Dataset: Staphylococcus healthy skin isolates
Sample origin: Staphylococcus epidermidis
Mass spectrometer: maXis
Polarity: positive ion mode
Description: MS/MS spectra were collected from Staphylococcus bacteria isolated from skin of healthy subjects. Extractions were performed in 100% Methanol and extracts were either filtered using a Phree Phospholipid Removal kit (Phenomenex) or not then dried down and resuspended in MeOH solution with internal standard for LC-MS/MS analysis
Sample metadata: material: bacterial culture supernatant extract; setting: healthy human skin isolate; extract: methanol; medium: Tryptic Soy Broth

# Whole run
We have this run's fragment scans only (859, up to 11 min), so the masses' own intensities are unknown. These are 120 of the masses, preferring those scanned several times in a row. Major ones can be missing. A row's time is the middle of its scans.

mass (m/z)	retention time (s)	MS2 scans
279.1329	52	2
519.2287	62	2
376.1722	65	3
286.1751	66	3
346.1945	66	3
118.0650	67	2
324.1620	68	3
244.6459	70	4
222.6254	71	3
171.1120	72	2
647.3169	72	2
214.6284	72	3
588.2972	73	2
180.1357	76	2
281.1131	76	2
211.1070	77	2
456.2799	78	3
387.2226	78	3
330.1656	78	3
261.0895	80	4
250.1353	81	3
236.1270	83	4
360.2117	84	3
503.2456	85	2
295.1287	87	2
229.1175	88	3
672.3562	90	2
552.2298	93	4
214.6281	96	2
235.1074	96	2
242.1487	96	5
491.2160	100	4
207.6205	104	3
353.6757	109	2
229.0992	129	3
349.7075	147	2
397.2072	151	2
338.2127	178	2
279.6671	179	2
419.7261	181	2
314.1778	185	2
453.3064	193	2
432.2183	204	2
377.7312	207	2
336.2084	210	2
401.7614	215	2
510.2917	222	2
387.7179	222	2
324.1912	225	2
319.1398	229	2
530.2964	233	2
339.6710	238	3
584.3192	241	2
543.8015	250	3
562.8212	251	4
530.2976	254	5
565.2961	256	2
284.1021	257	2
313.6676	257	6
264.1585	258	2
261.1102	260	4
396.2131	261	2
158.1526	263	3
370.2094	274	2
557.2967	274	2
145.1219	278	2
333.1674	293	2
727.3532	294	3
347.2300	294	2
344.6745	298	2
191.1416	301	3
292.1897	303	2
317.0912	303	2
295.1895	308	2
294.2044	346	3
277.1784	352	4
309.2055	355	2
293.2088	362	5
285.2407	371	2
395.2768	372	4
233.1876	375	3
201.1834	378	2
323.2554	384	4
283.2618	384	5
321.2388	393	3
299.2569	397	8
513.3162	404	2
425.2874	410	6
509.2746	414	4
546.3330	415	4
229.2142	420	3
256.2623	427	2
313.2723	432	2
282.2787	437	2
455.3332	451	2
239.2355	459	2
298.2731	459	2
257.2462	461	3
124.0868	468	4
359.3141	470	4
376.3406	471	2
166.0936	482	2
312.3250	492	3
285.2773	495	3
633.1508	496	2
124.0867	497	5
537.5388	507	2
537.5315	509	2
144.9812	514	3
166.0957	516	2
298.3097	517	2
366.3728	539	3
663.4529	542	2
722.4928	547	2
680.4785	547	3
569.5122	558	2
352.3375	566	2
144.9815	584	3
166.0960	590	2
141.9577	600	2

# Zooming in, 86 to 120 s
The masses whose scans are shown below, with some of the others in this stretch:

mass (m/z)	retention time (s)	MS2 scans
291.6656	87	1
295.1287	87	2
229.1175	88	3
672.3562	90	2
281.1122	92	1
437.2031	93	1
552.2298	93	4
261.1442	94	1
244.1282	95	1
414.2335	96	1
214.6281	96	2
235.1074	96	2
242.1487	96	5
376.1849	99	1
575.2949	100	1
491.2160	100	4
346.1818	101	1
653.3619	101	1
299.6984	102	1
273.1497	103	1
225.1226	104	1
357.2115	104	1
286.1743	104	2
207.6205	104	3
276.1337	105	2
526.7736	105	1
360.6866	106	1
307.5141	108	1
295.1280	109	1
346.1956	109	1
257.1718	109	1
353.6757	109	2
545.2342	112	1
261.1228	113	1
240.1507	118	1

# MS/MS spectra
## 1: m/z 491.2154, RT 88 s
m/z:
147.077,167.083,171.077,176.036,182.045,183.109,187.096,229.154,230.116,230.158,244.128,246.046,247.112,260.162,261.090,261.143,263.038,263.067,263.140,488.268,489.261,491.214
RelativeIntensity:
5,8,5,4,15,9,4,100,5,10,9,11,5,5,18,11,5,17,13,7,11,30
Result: C20H35N4O8S+; most likely C20H34N4O8S as [M+H]+. No structure assigned. A better scan would help confirm this.
Annotated peaks:
491.214 C20H35N4O8S+ (precursor)
244.128 C10H18N3O4+
229.154 C11H21N2O3+
183.109 C4H15N4O4+
182.045 C8H8NO4+
171.077 C7H11N2O3+
147.077 C5H11N2O3+

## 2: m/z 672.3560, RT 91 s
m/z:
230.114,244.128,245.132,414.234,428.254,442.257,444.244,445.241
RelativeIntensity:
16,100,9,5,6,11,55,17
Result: C29H50N7O11+; most likely C29H49N7O11 as [M+H]+. No structure assigned.

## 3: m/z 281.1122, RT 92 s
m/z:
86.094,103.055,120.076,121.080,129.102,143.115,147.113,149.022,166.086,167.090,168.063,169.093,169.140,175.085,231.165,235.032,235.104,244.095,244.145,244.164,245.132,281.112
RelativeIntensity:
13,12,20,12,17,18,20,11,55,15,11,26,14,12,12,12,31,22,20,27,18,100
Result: Composition C13H17N2O5+; not identified further. A better scan would help confirm this.

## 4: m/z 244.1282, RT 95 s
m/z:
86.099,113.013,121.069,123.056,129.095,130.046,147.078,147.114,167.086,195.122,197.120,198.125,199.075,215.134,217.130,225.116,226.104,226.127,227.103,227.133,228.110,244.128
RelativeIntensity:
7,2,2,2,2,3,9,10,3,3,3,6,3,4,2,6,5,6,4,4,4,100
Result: Precursor loses NH3 to 227.103. No formula scored well. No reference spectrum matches.

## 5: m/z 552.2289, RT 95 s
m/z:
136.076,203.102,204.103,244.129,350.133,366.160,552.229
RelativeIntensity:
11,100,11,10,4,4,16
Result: [M+H]+ of C24H33N5O10; a weak lead is CC(NC(=O)C(N)CC(=O)O)C(=O)NC(Cc1ccc(O)cc1)C(=O)N1CCCC1C(=O)NC(CO)C(=O)O or something close to it. Class: Polypeptides.
Annotated peaks:
552.229 C24H34N5O10+ (precursor)
366.160 C12H24N5O8+
244.129 C10H18N3O4+
203.102 C8H15N2O4+
136.076 C8H10NO+

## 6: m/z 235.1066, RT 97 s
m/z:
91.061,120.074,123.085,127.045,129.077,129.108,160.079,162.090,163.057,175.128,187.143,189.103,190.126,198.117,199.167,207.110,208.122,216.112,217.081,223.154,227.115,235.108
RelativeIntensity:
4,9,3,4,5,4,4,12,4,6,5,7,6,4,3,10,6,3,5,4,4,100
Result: Ion formula probably C12H15N2O3+.

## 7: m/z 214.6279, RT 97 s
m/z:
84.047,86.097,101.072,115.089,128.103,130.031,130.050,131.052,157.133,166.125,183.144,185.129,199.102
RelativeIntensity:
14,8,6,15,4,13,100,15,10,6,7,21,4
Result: No formula scored well. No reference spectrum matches.

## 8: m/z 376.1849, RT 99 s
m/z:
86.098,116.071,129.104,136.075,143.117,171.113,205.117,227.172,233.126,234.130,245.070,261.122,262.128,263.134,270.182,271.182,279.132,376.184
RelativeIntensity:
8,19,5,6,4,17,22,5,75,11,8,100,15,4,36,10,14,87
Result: C19H26N3O5+; most likely C19H25N3O5 as [M+H]+. No structure assigned. A better scan would help confirm this.
Candidates for C19H25N3O5 [M+H]+, with the chance of each:
Pro-Tyr-Pro, O=C(NC(Cc1ccc(O)cc1)C(=O)N1CCCC1C(=O)O)C1CCCN1 0.12
something else 0.88
Annotated peaks:
376.184 C19H26N3O5+ (precursor)
279.132 C14H19N2O4+
271.182 C17H23N2O+
261.122 C14H17N2O3+
245.070 C16H9N2O+
233.126 C13H17N2O2+
205.117 C8H17N2O4+
171.113 C8H15N2O2+
143.117 C7H15N2O+
136.075 C8H10NO+
129.104 C6H13N2O+
116.071 C5H10NO2+
86.098 C5H12N+

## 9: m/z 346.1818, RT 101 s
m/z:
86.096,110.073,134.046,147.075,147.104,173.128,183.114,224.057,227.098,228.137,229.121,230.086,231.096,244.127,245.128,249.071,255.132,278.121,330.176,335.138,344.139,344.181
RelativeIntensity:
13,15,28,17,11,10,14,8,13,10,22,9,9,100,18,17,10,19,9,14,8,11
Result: Precursor loses C5H8 to 278.121. Low-mass fragments fit 86.096 C5H12N+. No formula scored well. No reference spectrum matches.

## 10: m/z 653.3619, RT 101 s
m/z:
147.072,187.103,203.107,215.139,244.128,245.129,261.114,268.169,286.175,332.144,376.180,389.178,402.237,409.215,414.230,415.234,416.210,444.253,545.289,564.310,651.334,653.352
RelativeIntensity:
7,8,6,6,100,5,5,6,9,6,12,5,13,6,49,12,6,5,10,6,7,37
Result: C29H49N8O9+; most likely C29H48N8O9 as [M+H]+. No structure assigned. A better scan would help confirm this.
Annotated peaks:
564.310 C26H42N7O7+
545.289 C23H41N6O9+
268.169 C18H22NO+
215.139 C10H19N2O3+
203.107 C13H15O2+

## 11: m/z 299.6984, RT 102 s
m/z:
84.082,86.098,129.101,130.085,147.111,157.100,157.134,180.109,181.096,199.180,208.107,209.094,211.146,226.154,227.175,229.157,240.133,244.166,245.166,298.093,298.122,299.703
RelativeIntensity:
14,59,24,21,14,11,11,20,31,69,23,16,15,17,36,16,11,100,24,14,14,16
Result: Low-mass fragments fit 86.098 C5H12N+, 84.082 C5H10N+. Often a marker: 86.098 (leucine or isoleucine immonium); isomers are possible. No formula scored well. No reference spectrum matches.

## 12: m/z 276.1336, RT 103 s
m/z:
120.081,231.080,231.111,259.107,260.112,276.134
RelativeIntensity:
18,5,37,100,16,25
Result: [M+H]+ of C14H17N3O3; a weak lead is Cyclo(S-Phe-S-Gln), NC(=O)CCC1NC(=O)C(Cc2ccccc2)NC1=O or something close to it. Class: Carboxylic acids and derivatives.
Annotated peaks:
276.134 C14H18N3O3+ (precursor)
259.107 C14H15N2O3+
231.111 C13H15N2O2+
120.081 C8H10N+

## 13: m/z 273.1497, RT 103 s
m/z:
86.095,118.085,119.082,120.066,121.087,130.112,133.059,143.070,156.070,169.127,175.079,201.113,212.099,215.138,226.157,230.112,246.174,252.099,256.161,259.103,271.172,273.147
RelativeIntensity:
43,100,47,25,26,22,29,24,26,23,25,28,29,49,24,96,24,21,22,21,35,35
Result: Low-mass fragments fit 118.085 C5H12NO2+, 86.095 C5H12N+. Often a marker: 86.095 (leucine or isoleucine immonium); isomers are possible. No formula scored well. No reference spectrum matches.

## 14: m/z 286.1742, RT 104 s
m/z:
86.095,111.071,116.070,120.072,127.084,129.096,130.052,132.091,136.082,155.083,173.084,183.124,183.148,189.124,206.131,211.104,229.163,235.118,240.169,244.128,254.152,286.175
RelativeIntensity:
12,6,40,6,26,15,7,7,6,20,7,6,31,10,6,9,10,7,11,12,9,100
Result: C13H24N3O4+; most likely C13H23N3O4 as [M+H]+. No structure assigned. A better scan would help confirm this.
Candidates for C13H23N3O4 [M+H]+, with the chance of each:
CC(C)CC(N)C(=O)NCC(=O)N1CCCC1C(=O)O 0.17
Ile-Gly-Pro, CCC(C)C(N)C(=O)NCC(=O)N1CCCC1C(=O)O 0.09
Gly-Leu-Pro, CC(C)CC(NC(=O)CN)C(=O)N1CCCC1C(=O)O 0.06
Gly-Ile-Pro, CCC(C)C(NC(=O)CN)C(=O)N1CCCC1C(=O)O 0.04
something else 0.64
Annotated peaks:
286.175 C13H24N3O4+ (precursor)
254.152 C12H20N3O3+
244.128 C10H18N3O4+
240.169 C12H22N3O2+
189.124 C8H17N2O3+
183.148 C10H19N2O+
155.083 C7H11N2O2+
116.070 C5H10NO2+
86.095 C5H12N+

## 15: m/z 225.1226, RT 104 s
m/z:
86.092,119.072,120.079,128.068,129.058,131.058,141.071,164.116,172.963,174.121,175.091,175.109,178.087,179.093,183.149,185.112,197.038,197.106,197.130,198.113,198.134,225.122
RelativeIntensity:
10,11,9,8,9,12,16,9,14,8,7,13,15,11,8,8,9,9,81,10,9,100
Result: Ion formula probably C11H17N2O3+.
Candidates for C11H18N2O4 [M+H-H2O]+, with the chance of each:
PyroglutamylIsoleucine, CCC(C)C(NC(=O)C1CCC(=O)N1)C(=O)O 0.14
something else 0.86
Annotated peaks:
225.122 C11H17N2O3+ (precursor)
198.113 C10H16NO3+
197.130 C10H17N2O2+
178.087 C10H12NO2+
175.109 C7H15N2O3+
120.079 C8H10N+

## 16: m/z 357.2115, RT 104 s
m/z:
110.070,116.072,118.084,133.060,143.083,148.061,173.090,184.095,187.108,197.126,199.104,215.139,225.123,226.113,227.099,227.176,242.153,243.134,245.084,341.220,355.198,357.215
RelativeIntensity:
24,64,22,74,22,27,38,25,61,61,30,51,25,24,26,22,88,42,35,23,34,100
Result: Ion formula probably C16H29N4O5+. The call may need more than this one scan.
Candidates for C16H28N4O5 [M+H]+, with the chance of each:
CC(C)CC(N)C(=O)NCC(=O)N1CCCC1C(=O)NC(C)C(=O)O (in silico) 0.06
CCC(C)C(N)C(=O)NCC(=O)N1CCCC1C(=O)NC(C)C(=O)O (in silico) 0.05
something else 0.89
Annotated peaks:
357.215 C16H29N4O5+ (precursor)
243.134 C11H19N2O4+
227.176 C12H23N2O2+
225.123 C11H17N2O3+
215.139 C10H19N2O3+
199.104 C4H15N4O5+
187.108 C8H15N2O3+
184.095 C9H14NO3+
173.090 C7H13N2O3+
148.061 C5H10NO4+
143.083 C6H11N2O2+
133.060 C4H9N2O3+
116.072 C5H10NO2+
110.070 C5H8N3+

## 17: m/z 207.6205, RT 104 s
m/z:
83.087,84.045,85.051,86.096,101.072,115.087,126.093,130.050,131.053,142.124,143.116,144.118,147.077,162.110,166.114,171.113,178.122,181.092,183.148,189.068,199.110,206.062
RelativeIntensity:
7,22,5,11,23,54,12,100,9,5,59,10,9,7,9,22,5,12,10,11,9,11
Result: No formula scored well. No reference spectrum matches.

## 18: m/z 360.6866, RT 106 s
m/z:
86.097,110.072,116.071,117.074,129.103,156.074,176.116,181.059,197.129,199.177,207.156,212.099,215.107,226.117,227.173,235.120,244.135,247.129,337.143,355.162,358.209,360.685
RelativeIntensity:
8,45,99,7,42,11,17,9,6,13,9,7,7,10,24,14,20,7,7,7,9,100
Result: Low-mass fragments fit 116.071 C5H10NO2+, 86.097 C5H12N+. No formula scored well. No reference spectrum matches.

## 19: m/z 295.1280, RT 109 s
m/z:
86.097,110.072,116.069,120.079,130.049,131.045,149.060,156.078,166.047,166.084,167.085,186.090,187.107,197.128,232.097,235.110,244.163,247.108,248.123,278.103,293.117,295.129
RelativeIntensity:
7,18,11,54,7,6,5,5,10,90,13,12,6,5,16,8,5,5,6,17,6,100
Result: [M+H]+ of C14H18N2O5, probably Glutamylphenylalanine, NC(CCC(=O)NC(Cc1ccccc1)C(=O)O)C(=O)O. Class: Carboxylic acids and derivatives.
Candidates for C14H18N2O5 [M+H]+, with the chance of each:
Glutamylphenylalanine, NC(CCC(=O)NC(Cc1ccccc1)C(=O)O)C(=O)O 0.79
something else 0.21
Annotated peaks:
295.129 C14H19N2O5+ (precursor)
278.103 C14H16NO5+
247.108 C13H15N2O3+
235.110 C12H15N2O3+
232.097 C13H14NO3+
197.128 C10H17N2O2+
187.107 C8H15N2O3+
186.090 C12H12NO+
166.084 C9H12NO2+
149.060 C9H9O2+
131.045 C4H7N2O3+
130.049 C5H8NO3+
120.079 C8H10N+ phenylalanine immonium
116.069 C5H10NO2+
86.097 C5H12N+

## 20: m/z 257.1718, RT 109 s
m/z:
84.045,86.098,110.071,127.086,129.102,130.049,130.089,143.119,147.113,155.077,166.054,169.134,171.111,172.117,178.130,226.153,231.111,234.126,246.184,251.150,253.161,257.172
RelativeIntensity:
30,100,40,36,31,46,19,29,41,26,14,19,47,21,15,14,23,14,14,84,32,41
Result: Low-mass fragments fit 86.098 C5H12N+. Often a marker: 86.098 (leucine or isoleucine immonium); isomers are possible. No formula scored well. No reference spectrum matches.

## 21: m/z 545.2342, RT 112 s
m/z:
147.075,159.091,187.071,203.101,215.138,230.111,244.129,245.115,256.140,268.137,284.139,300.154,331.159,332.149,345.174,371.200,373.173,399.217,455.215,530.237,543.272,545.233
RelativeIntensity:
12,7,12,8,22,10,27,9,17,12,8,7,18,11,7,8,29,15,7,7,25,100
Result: Ion formula probably C25H33N6O8+. The call may need more than this one scan.
Annotated peaks:
545.233 C25H33N6O8+ (precursor)
284.139 C16H18N3O2+
244.129 C10H18N3O4+
215.138 C10H19N2O3+
159.091 C10H11N2+
147.075 C5H11N2O3+

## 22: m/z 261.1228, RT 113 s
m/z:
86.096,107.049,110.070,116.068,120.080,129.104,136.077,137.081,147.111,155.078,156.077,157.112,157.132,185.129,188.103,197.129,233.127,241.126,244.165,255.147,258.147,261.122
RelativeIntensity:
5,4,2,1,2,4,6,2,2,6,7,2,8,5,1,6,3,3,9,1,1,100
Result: Composition C14H17N2O3+; not identified further. A better scan would help confirm this.

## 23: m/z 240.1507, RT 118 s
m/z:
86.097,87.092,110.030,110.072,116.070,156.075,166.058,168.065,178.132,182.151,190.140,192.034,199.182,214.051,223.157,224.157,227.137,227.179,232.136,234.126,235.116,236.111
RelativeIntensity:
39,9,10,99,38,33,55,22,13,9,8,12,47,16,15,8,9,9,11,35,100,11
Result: Low-mass fragments fit 87.092 C4H11N2+, 86.097 C5H12N+. Often a marker: 86.097 (leucine or isoleucine immonium); isomers are possible. No formula scored well. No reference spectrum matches.

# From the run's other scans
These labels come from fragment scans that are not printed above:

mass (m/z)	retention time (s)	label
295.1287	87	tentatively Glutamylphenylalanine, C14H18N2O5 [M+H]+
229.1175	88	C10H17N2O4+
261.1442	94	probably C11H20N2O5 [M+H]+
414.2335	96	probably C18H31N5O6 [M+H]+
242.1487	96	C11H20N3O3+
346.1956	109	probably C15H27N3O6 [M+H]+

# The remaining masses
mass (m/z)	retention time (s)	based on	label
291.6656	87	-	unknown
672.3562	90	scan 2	probably C29H49N7O11 [M+H]+
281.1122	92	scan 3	probably C13H17N2O5+
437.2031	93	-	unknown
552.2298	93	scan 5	tentatively CC(NC(=O)C(N)CC(=O)O)C(=O)NC(Cc1ccc(O)cc1)C(=O)N1CCCC1C(=O)NC(CO)C(=O)O or an isomer, C24H33N5O10 [M+H]+
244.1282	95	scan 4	unknown
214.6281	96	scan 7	unknown
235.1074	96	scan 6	tentatively C12H15N2O3+
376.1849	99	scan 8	probably C19H25N3O5 [M+H]+
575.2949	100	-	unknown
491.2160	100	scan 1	probably C20H34N4O8S [M+H]+
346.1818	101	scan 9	unknown
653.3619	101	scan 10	probably C29H48N8O9 [M+H]+
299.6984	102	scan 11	unknown
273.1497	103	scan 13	unknown
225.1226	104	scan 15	tentatively C11H17N2O3+
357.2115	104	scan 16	tentatively C16H29N4O5+
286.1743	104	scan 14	probably C13H23N3O4 [M+H]+
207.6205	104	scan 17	unknown
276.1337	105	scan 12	tentatively Cyclo(S-Phe-S-Gln) or an isomer, C14H17N3O3 [M+H]+
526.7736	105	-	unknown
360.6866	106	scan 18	unknown
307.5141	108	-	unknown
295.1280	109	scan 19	likely Glutamylphenylalanine, C14H18N2O5 [M+H]+
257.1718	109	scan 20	unknown
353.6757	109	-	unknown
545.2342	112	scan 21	tentatively C25H33N6O8+
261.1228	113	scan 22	probably C14H17N2O3+
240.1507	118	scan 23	unknown